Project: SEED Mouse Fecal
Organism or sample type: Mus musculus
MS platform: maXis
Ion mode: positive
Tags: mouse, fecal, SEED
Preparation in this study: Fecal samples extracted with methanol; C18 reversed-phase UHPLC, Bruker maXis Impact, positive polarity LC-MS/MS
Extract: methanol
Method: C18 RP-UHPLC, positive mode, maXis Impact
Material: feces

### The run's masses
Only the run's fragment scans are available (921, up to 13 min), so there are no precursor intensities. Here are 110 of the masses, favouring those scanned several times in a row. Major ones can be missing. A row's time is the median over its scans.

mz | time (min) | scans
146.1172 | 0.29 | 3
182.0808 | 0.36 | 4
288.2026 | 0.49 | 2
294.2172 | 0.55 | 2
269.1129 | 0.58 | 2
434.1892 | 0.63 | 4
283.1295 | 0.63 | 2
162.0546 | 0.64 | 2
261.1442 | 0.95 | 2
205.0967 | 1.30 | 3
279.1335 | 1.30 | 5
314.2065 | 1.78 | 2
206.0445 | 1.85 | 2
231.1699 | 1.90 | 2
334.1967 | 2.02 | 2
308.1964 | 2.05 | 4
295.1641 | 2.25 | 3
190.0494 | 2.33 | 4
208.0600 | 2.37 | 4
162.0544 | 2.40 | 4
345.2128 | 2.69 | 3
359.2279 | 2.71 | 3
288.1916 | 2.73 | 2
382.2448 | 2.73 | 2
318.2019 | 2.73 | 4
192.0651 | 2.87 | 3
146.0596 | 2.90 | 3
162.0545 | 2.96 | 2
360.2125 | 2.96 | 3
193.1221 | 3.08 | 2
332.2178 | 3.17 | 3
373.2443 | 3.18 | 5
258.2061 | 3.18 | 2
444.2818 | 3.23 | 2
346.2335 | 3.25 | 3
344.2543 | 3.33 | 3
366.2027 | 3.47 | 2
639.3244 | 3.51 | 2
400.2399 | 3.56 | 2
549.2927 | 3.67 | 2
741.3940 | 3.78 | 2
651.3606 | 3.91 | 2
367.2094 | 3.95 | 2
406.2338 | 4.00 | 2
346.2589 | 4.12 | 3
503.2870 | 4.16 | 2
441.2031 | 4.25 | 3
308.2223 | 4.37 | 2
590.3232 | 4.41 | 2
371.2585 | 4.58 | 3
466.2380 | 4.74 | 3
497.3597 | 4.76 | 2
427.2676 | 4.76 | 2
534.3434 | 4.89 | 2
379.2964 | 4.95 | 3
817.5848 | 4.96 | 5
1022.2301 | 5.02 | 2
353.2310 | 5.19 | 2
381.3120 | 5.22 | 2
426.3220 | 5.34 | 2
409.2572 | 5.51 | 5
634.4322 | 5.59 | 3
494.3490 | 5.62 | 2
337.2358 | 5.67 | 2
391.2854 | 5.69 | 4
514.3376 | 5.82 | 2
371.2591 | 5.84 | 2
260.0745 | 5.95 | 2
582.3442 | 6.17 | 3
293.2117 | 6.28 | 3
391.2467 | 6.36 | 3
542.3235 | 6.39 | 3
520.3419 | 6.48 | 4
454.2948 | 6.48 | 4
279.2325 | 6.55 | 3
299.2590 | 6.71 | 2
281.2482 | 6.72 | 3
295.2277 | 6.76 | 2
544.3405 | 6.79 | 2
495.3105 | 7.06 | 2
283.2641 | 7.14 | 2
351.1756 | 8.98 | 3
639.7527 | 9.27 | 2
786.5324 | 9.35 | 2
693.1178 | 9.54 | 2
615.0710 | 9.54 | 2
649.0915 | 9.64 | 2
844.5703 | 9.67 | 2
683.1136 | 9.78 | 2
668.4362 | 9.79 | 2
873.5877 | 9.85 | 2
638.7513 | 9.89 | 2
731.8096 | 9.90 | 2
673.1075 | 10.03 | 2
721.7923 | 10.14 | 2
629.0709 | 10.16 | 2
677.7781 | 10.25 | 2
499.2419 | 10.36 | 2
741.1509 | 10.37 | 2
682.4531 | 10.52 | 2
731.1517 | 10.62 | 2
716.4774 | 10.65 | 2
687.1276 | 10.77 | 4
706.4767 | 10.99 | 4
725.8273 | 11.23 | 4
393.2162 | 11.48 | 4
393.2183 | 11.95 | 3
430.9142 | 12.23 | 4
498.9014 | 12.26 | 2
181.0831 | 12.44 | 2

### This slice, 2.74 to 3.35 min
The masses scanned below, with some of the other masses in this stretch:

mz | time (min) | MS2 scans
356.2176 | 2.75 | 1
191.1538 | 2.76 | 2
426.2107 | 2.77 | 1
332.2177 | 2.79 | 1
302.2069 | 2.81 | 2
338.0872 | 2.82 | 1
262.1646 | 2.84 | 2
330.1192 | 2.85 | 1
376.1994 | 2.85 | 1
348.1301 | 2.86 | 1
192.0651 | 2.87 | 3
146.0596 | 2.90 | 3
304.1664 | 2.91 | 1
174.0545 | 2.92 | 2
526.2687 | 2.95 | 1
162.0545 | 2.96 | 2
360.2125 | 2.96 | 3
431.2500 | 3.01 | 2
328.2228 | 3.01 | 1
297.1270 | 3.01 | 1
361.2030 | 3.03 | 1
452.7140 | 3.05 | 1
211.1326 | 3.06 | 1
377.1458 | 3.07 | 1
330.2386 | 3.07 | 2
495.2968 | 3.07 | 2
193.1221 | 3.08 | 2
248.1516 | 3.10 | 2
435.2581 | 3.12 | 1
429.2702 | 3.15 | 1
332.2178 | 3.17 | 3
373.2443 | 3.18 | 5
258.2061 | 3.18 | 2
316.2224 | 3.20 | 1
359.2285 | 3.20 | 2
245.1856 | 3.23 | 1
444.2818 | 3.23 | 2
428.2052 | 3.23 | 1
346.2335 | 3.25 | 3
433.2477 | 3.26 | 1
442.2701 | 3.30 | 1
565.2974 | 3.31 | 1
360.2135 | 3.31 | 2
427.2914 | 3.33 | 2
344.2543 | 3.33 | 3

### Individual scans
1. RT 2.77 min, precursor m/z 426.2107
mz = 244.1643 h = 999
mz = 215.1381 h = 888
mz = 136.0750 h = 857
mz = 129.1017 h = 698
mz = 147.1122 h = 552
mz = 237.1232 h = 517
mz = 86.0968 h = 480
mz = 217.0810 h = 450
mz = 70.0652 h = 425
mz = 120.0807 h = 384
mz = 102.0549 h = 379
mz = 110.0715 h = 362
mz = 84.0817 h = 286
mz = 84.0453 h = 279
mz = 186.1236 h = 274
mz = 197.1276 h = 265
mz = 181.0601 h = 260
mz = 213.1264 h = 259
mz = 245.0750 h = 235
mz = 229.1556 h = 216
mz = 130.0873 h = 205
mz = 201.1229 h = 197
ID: Small ions: 147.1122 C6H15N2O2+, 120.0807 C8H10N+, 102.0549 C4H8NO2+, 86.0968 C5H12N+, 70.0652 C4H8N+. Formula: undetermined. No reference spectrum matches.

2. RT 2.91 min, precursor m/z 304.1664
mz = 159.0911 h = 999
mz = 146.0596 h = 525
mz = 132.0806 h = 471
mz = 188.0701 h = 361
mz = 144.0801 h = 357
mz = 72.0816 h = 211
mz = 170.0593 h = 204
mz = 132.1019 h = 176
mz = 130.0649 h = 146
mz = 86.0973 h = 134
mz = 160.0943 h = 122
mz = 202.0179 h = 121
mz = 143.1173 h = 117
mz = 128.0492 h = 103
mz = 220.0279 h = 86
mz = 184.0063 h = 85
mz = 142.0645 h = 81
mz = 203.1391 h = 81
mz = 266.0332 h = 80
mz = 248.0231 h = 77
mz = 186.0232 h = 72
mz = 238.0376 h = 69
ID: Fragment formulas: 188.0701 C11H10NO2+, 159.0911 C10H11N2+, 146.0596 C9H8NO+, 144.0801 C10H10N+, 132.0806 C9H10N+, 72.0816 C4H10N+. Likely formula C16H21N3O3 ([M+H]+, ion C16H22N3O3+). Confidence 0.99. Likely class: Carboxylic acids and derivatives.
Candidates for C16H21N3O3 [M+H]+, with the chance of each:
tryptophylvaline, CC(C)C(NC(=O)C(N)Cc1c[nH]c2ccccc12)C(=O)O (0.44)
Val-trp, CC(C)C(N)C(=O)NC(Cc1c[nH]c2ccccc12)C(=O)O (0.26)
2-(2-aminopentanoylamino)-3-(1H-indol-3-yl)propanoic acid, CCCC(N)C(=O)NC(Cc1c[nH]c2ccccc12)C(=O)O (0.04)
none of these (0.26)

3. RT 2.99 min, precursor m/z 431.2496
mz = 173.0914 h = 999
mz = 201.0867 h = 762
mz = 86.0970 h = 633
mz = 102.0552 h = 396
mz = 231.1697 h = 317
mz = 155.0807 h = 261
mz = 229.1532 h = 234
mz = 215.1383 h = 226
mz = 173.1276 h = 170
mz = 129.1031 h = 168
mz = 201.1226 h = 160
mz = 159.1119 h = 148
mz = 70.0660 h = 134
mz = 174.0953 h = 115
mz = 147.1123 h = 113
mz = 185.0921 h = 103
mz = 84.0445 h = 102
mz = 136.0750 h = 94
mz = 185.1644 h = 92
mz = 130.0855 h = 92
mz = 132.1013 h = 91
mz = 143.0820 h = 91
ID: Fragments: 201.0867 C8H13N2O4+, 173.0914 C7H13N2O3+, 86.0970 C5H12N+. Likely formula C19H34N4O7 ([M+H]+, ion C19H35N4O7+). Confidence 0.97.

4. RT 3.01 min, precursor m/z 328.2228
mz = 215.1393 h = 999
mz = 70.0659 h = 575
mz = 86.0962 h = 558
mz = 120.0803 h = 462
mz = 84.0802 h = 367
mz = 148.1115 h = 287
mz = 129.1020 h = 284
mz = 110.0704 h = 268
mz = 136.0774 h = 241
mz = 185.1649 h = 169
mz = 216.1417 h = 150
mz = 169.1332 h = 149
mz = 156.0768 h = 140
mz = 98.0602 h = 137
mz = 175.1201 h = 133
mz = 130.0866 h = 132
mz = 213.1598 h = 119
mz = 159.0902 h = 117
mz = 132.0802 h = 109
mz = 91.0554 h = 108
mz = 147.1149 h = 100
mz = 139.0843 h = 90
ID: Fragments: 215.1393 C10H19N2O3+, 70.0659 C4H8N+. Likely formula C16H29N3O4 ([M+H]+, ion C16H30N3O4+). Confidence 0.91.
Candidates for C16H29N3O4 [M+H]+, with the chance of each:
Leu-Pro-Val, CC(C)CC(N)C(=O)N1CCCC1C(=O)NC(C(=O)O)C(C)C (0.27)
Ile-Pro-Val, CCC(C)C(N)C(=O)N1CCCC1C(=O)NC(C(=O)O)C(C)C (0.23)
none of these (0.50)

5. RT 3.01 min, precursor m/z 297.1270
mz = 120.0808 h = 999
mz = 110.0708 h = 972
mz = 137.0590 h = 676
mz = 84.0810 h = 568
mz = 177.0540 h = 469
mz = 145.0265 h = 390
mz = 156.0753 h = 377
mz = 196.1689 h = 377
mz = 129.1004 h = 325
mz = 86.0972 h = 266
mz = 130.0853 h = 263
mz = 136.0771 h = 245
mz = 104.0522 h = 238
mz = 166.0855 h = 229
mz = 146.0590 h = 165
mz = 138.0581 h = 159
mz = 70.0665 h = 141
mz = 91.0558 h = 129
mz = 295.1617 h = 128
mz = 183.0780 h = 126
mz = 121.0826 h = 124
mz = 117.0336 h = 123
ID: Assigned ions: 177.0540 C10H9O3+, 137.0590 C8H9O2+, 120.0808 C8H10N+, 84.0810 C5H10N+. Ion formula probably C14H21N2O3S+. Confidence 0.52.

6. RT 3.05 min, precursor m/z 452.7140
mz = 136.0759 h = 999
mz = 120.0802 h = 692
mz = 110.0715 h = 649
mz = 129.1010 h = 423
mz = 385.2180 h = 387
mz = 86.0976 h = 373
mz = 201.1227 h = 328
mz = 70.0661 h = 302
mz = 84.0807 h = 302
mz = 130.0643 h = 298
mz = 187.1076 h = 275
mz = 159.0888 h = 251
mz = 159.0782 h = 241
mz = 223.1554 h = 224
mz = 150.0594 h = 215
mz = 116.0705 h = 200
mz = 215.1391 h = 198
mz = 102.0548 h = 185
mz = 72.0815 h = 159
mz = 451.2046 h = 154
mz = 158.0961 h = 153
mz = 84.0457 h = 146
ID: Small ions: 120.0802 C8H10N+, 116.0705 C5H10NO2+, 86.0976 C5H12N+, 84.0807 C5H10N+, 70.0661 C4H8N+. Formula: undetermined. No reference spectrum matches.

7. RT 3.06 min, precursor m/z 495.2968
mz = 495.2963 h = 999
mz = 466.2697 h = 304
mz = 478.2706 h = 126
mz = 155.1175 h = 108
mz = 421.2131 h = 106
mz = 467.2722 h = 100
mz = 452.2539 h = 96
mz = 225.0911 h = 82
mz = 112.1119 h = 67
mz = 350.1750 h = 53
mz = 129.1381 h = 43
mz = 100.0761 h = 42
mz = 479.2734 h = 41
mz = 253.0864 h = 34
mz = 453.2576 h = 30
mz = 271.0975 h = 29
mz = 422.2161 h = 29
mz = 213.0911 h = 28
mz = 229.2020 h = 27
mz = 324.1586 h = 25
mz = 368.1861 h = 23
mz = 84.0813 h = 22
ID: Precursor loses NH3 to 478.2706. Fragment formulas: 478.2706 C28H36N3O4+, 466.2697 C27H36N3O4+, 155.1175 C8H15N2O+. Likely formula C28H38N4O4 ([M+H]+, ion C28H39N4O4+). Confidence 0.77. Likely class: Macrolactams.
Candidates for C28H38N4O4 [M+H]+, with the chance of each:
O=C1CC2NCCCNCCCCN(CCCN1)C(=O)CCc1ccc(O)c(c1)Oc1ccc2cc1 (in silico) (0.17)
none of these (0.83)

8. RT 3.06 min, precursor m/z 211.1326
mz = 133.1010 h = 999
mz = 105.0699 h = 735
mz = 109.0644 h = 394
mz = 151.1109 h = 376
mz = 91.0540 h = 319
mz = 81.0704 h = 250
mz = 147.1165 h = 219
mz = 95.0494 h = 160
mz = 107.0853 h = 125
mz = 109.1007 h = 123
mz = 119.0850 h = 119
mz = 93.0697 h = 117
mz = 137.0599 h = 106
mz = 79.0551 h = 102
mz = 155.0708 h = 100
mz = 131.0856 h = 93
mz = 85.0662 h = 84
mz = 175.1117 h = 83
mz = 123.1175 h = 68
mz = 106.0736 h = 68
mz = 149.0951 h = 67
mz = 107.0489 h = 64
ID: Peaks explained: 133.1010 C10H13+, 109.0644 C7H9O+, 105.0699 C8H9+. Putatively Jasmonic acid (C12H18O3, [M+H]+): CCC=CCC1C(=O)CCC1CC(=O)O. Class: Lipids and lipid-like molecules / Fatty Acyls.

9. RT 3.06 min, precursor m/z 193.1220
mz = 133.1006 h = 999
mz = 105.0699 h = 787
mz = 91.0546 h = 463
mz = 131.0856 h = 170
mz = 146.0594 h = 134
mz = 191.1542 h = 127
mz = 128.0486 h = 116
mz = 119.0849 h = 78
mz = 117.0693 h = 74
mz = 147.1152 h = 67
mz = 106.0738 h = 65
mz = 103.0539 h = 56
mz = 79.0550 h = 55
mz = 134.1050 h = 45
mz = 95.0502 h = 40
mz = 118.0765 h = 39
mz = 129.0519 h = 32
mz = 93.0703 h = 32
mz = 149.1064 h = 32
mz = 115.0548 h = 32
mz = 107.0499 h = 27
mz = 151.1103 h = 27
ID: Comes out with scan 8, and the two masses fit one molecule, C12H18O3, as [M+H]+ there and [M+H-H2O]+ here. The ion is then C12H17O2+.
Candidates for C12H18O3 [M+H-H2O]+, with the chance of each:
Jasmonic acid, CCC=CCC1C(=O)CCC1CC(=O)O (0.21)
C=C1C2CCC(C=O)(C1(C)C)C2(O)OC (0.04)
none of these (0.75)

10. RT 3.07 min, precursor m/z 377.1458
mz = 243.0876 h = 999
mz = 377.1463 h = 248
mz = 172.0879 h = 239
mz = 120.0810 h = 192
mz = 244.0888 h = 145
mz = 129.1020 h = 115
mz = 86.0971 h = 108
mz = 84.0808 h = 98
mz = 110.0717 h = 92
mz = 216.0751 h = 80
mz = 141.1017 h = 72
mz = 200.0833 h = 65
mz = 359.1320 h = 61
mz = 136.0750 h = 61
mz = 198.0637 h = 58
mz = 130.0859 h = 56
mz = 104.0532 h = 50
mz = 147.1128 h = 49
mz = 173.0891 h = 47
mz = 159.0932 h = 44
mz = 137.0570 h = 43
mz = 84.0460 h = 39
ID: Assigned ions: 172.0879 C10H10N3+, 120.0810 C8H10N+. [M+H]+ of C17H20N4O6, probably Riboflavin, Cc1cc2nc3c(=O)[nH]c(=O)nc-3n(CC(O)C(O)C(O)CO)c2cc1C. Confidence 0.86. Likely class: Pteridines and derivatives.
Candidates for C17H20N4O6 [M+H]+, with the chance of each:
Riboflavin, Cc1cc2nc3c(=O)[nH]c(=O)nc-3n(CC(O)C(O)C(O)CO)c2cc1C (0.86)
none of these (0.14)

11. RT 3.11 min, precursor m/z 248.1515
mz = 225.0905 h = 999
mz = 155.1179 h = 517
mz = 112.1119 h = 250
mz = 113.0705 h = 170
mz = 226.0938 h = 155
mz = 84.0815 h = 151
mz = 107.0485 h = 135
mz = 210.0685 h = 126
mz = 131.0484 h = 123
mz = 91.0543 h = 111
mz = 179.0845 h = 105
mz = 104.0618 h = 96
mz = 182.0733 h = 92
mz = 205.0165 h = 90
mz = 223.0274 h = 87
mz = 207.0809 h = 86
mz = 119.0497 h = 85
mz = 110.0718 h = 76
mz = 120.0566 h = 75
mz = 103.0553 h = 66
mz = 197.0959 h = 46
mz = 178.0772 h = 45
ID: Small ions: 113.0705 C5H9N2O+, 112.1119 C7H14N+, 84.0815 C5H10N+. Formula: undetermined. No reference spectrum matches.

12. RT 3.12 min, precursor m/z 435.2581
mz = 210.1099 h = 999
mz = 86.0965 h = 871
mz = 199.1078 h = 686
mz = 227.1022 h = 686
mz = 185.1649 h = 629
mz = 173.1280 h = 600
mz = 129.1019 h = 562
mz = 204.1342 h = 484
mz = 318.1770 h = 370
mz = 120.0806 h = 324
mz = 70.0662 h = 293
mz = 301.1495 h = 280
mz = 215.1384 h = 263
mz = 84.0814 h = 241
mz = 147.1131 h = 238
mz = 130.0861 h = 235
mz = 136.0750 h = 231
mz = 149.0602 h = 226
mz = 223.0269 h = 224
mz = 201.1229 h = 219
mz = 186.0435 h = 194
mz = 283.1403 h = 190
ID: Small ions: 120.0806 C8H10N+, 86.0965 C5H12N+, 84.0814 C5H10N+, 70.0662 C4H8N+. Formula: undetermined. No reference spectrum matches.

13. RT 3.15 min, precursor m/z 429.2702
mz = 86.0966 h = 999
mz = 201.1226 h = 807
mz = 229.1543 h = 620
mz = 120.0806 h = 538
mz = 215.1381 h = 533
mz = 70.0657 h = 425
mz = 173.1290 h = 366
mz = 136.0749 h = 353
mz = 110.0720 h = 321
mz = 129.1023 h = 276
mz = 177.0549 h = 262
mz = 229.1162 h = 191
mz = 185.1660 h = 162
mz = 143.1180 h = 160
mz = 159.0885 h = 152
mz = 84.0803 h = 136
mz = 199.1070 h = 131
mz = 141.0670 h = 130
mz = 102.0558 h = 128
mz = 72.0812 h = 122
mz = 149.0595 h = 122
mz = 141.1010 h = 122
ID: Fragment formulas: 201.1226 C9H17N2O3+, 86.0966 C5H12N+. Ion formula probably C20H37N4O6+. Confidence 0.90.

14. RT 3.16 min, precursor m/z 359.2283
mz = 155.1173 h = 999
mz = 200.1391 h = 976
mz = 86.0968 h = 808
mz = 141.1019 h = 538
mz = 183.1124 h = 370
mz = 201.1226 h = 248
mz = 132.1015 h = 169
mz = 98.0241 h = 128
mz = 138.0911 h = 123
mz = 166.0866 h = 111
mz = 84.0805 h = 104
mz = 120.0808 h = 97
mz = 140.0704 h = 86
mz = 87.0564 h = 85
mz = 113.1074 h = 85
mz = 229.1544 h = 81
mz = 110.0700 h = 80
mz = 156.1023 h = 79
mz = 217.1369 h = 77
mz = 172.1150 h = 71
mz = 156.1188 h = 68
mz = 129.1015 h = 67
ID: Fragment formulas: 200.1391 C9H18N3O2+, 155.1173 C8H15N2O+, 141.1019 C7H13N2O+, 86.0968 C5H12N+. [M+H]+ of C16H30N4O5; a weak lead is Asn-Ile-Leu, CCC(C)C(NC(=O)C(N)CC(N)=O)C(=O)NC(CC(C)C)C(=O)O or something close to it. Confidence 0.52. Likely class: Polypeptides.

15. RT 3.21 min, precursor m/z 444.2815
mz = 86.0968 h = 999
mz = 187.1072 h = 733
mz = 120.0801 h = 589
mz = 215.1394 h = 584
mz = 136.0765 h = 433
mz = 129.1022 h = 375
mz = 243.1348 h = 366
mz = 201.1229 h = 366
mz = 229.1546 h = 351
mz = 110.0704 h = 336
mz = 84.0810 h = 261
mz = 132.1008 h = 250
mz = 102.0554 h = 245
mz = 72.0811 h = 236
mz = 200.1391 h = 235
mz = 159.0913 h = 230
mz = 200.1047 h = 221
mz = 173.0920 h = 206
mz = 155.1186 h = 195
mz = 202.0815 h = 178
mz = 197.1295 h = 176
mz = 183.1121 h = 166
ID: Small ions: 136.0765 C8H10NO+, 102.0554 C4H8NO2+, 86.0968 C5H12N+, 84.0810 C5H10N+, 72.0811 C4H10N+. Formula: undetermined. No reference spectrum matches.

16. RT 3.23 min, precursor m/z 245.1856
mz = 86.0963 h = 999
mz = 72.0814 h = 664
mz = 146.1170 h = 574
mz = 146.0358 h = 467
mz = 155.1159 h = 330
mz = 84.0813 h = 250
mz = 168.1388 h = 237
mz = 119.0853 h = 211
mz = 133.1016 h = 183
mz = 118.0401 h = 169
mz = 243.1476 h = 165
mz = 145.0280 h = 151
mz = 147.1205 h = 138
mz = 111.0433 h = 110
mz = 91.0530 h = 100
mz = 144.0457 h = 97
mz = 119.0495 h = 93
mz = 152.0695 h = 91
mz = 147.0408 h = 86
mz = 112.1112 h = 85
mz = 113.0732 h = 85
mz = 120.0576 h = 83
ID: Assigned ions: 146.1170 C7H16NO2+, 86.0963 C5H12N+, 84.0813 C5H10N+, 72.0814 C4H10N+. Ion formula probably C12H25N2O3+. Confidence 0.55. Likely class: Carboxylic acids and derivatives.

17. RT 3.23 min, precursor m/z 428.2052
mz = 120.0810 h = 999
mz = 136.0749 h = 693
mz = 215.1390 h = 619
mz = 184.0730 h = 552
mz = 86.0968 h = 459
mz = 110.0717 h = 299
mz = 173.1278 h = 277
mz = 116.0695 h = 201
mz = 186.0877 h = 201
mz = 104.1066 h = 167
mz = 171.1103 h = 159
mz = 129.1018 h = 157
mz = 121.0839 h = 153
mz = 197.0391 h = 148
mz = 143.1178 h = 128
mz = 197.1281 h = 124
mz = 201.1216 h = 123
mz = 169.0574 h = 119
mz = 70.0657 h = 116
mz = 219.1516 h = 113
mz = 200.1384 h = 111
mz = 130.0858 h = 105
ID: Small ions: 120.0810 C8H10N+, 116.0695 C5H10NO2+, 104.1066 C5H14NO+, 86.0968 C5H12N+, 70.0657 C4H8N+. Formula: undetermined. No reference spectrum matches.

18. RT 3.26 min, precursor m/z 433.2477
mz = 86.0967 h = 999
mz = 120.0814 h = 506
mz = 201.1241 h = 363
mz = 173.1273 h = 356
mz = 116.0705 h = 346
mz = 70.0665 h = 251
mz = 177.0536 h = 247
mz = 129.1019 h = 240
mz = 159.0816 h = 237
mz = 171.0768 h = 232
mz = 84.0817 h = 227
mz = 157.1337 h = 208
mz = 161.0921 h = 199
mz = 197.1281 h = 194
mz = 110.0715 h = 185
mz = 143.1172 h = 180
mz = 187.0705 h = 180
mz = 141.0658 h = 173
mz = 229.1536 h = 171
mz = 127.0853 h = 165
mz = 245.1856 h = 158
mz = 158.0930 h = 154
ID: Ion formula probably C19H37N4O5S+. This scan alone may not settle the call. Confidence 0.72.

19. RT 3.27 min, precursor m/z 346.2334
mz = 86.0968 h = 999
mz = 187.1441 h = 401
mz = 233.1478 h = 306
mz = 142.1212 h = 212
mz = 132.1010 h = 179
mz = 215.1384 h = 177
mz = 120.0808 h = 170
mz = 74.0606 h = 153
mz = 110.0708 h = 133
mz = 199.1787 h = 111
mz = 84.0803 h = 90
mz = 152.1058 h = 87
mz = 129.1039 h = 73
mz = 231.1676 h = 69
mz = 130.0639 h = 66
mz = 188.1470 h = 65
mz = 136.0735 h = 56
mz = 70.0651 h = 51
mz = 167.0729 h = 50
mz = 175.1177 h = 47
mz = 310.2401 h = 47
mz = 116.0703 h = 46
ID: Assigned ions: 215.1384 C10H19N2O3+, 187.1441 C9H19N2O2+, 132.1010 C6H14NO2+, 86.0968 C5H12N+. [M+H]+ of C16H31N3O5; a weak lead is Thr-Leu-Ile, CCC(C)C(NC(=O)C(CC(C)C)NC(=O)C(N)C(C)O)C(=O)O or something close to it. Confidence 0.52. Likely class: Polypeptides.

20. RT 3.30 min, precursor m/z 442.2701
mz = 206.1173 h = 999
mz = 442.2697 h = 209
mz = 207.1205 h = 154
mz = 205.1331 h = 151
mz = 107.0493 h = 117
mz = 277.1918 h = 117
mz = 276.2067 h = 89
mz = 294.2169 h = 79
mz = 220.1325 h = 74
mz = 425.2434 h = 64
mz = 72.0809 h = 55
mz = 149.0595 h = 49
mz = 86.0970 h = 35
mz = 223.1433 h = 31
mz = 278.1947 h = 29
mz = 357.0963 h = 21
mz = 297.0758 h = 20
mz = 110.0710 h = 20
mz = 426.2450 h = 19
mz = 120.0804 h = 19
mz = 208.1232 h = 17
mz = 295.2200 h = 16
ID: Peaks explained: 206.1173 C12H16NO2+, 205.1331 C12H17N2O+. Likely formula C25H35N3O4 ([M+H]+, ion C25H36N3O4+). Confidence 0.87. Likely class: Phenols.
Candidates for C25H35N3O4 [M+H]+, with the chance of each:
NCCCCN(CCCNC(=O)CCc1ccc(O)cc1)C(=O)CCc1ccc(O)cc1 (in silico) (0.11)
O=C(CCc1ccc(O)cc1)NCCCCNCCCNC(=O)CCc1ccc(O)cc1 (in silico) (0.05)
none of these (0.84)

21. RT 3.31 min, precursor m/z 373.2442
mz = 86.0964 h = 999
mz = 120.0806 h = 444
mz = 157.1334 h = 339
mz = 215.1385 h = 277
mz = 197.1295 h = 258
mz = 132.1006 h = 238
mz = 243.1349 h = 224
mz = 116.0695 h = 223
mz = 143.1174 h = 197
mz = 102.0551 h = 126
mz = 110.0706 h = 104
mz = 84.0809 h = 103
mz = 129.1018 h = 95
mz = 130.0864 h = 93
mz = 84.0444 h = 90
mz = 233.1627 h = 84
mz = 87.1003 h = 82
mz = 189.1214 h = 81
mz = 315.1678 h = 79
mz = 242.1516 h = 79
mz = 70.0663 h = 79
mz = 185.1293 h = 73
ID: Likely formula C17H32N4O5 ([M+H]+, ion C17H33N4O5+). This scan alone may not settle the call. Confidence 0.77.

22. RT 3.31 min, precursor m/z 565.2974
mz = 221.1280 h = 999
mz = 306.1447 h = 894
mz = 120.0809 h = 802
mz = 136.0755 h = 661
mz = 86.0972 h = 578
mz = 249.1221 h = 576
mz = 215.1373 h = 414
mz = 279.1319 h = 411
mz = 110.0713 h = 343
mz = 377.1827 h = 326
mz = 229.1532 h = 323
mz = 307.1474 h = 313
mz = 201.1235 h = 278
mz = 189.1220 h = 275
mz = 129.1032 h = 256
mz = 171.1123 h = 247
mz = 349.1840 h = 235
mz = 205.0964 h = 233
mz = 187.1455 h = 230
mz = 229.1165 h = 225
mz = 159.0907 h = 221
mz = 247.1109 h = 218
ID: Small ions: 129.1032 C6H13N2O+, 120.0809 C8H10N+, 86.0972 C5H12N+. Formula: undetermined. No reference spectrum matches.

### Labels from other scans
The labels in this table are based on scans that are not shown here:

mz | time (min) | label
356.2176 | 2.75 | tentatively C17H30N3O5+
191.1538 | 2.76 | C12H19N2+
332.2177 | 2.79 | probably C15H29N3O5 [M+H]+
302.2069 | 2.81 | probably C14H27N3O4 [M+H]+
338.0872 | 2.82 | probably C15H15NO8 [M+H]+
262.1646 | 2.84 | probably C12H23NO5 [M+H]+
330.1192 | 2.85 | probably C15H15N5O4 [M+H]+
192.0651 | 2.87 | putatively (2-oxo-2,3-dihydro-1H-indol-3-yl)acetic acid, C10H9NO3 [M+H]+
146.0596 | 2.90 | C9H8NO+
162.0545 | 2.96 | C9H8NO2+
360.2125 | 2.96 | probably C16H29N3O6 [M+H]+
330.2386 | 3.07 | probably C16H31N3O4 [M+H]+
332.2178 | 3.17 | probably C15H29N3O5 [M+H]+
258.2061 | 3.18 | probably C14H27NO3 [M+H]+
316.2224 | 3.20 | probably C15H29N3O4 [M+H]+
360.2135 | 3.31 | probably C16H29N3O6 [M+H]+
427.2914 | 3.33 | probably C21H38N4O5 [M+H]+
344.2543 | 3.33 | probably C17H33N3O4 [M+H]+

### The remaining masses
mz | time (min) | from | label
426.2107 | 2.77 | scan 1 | unknown
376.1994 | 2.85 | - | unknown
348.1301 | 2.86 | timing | probably [M+2Na-H]+ of the molecule that gives 304.1664 (C16H21N3O3)
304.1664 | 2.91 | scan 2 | probably C16H21N3O3 [M+H]+
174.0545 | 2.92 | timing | probably [M+H-H2O]+ of the molecule that gives 192.0651 (putatively (2-oxo-2,3-dihydro-1H-indol-3-yl)acetic acid)
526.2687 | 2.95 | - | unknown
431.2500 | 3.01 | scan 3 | probably C19H34N4O7 [M+H]+
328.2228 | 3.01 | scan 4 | probably C16H29N3O4 [M+H]+
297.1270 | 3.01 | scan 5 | tentatively C14H21N2O3S+
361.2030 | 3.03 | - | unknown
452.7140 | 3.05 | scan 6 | unknown
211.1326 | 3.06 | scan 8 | putatively Jasmonic acid, C12H18O3 [M+H]+
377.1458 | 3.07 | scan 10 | likely Riboflavin, C17H20N4O6 [M+H]+
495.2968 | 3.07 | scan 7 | probably C28H38N4O4 [M+H]+
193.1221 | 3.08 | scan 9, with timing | probably [M+H-H2O]+ of the molecule that gives 211.1326 (putatively Jasmonic acid)
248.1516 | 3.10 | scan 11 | unknown
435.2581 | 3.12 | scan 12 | unknown
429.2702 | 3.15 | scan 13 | tentatively C20H37N4O6+
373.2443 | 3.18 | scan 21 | probably C17H32N4O5 [M+H]+
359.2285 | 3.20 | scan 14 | tentatively Asn-Ile-Leu or an isomer, C16H30N4O5 [M+H]+
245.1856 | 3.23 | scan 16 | tentatively C12H25N2O3+
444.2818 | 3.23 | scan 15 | unknown
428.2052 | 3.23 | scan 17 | unknown
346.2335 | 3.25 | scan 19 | tentatively Thr-Leu-Ile or an isomer, C16H31N3O5 [M+H]+
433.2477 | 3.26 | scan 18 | tentatively C19H37N4O5S+
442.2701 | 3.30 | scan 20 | probably C25H35N3O4 [M+H]+
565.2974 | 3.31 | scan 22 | unknown

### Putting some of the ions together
- At 2.87 min, 2 masses probably come from one molecule, putatively (2-oxo-2,3-dihydro-1H-indol-3-yl)acetic acid (C10H9NO3): 192.0651 [M+H]+ and 174.0545 [M+H-H2O]+.
- At 2.91 min, 2 masses probably come from one molecule, C16H21N3O3: 304.1664 [M+H]+ and 348.1301 [M+2Na-H]+.
- At 3.06 min, 2 masses probably come from one molecule, putatively Jasmonic acid (C12H18O3): 211.1326 [M+H]+ and 193.1221 [M+H-H2O]+.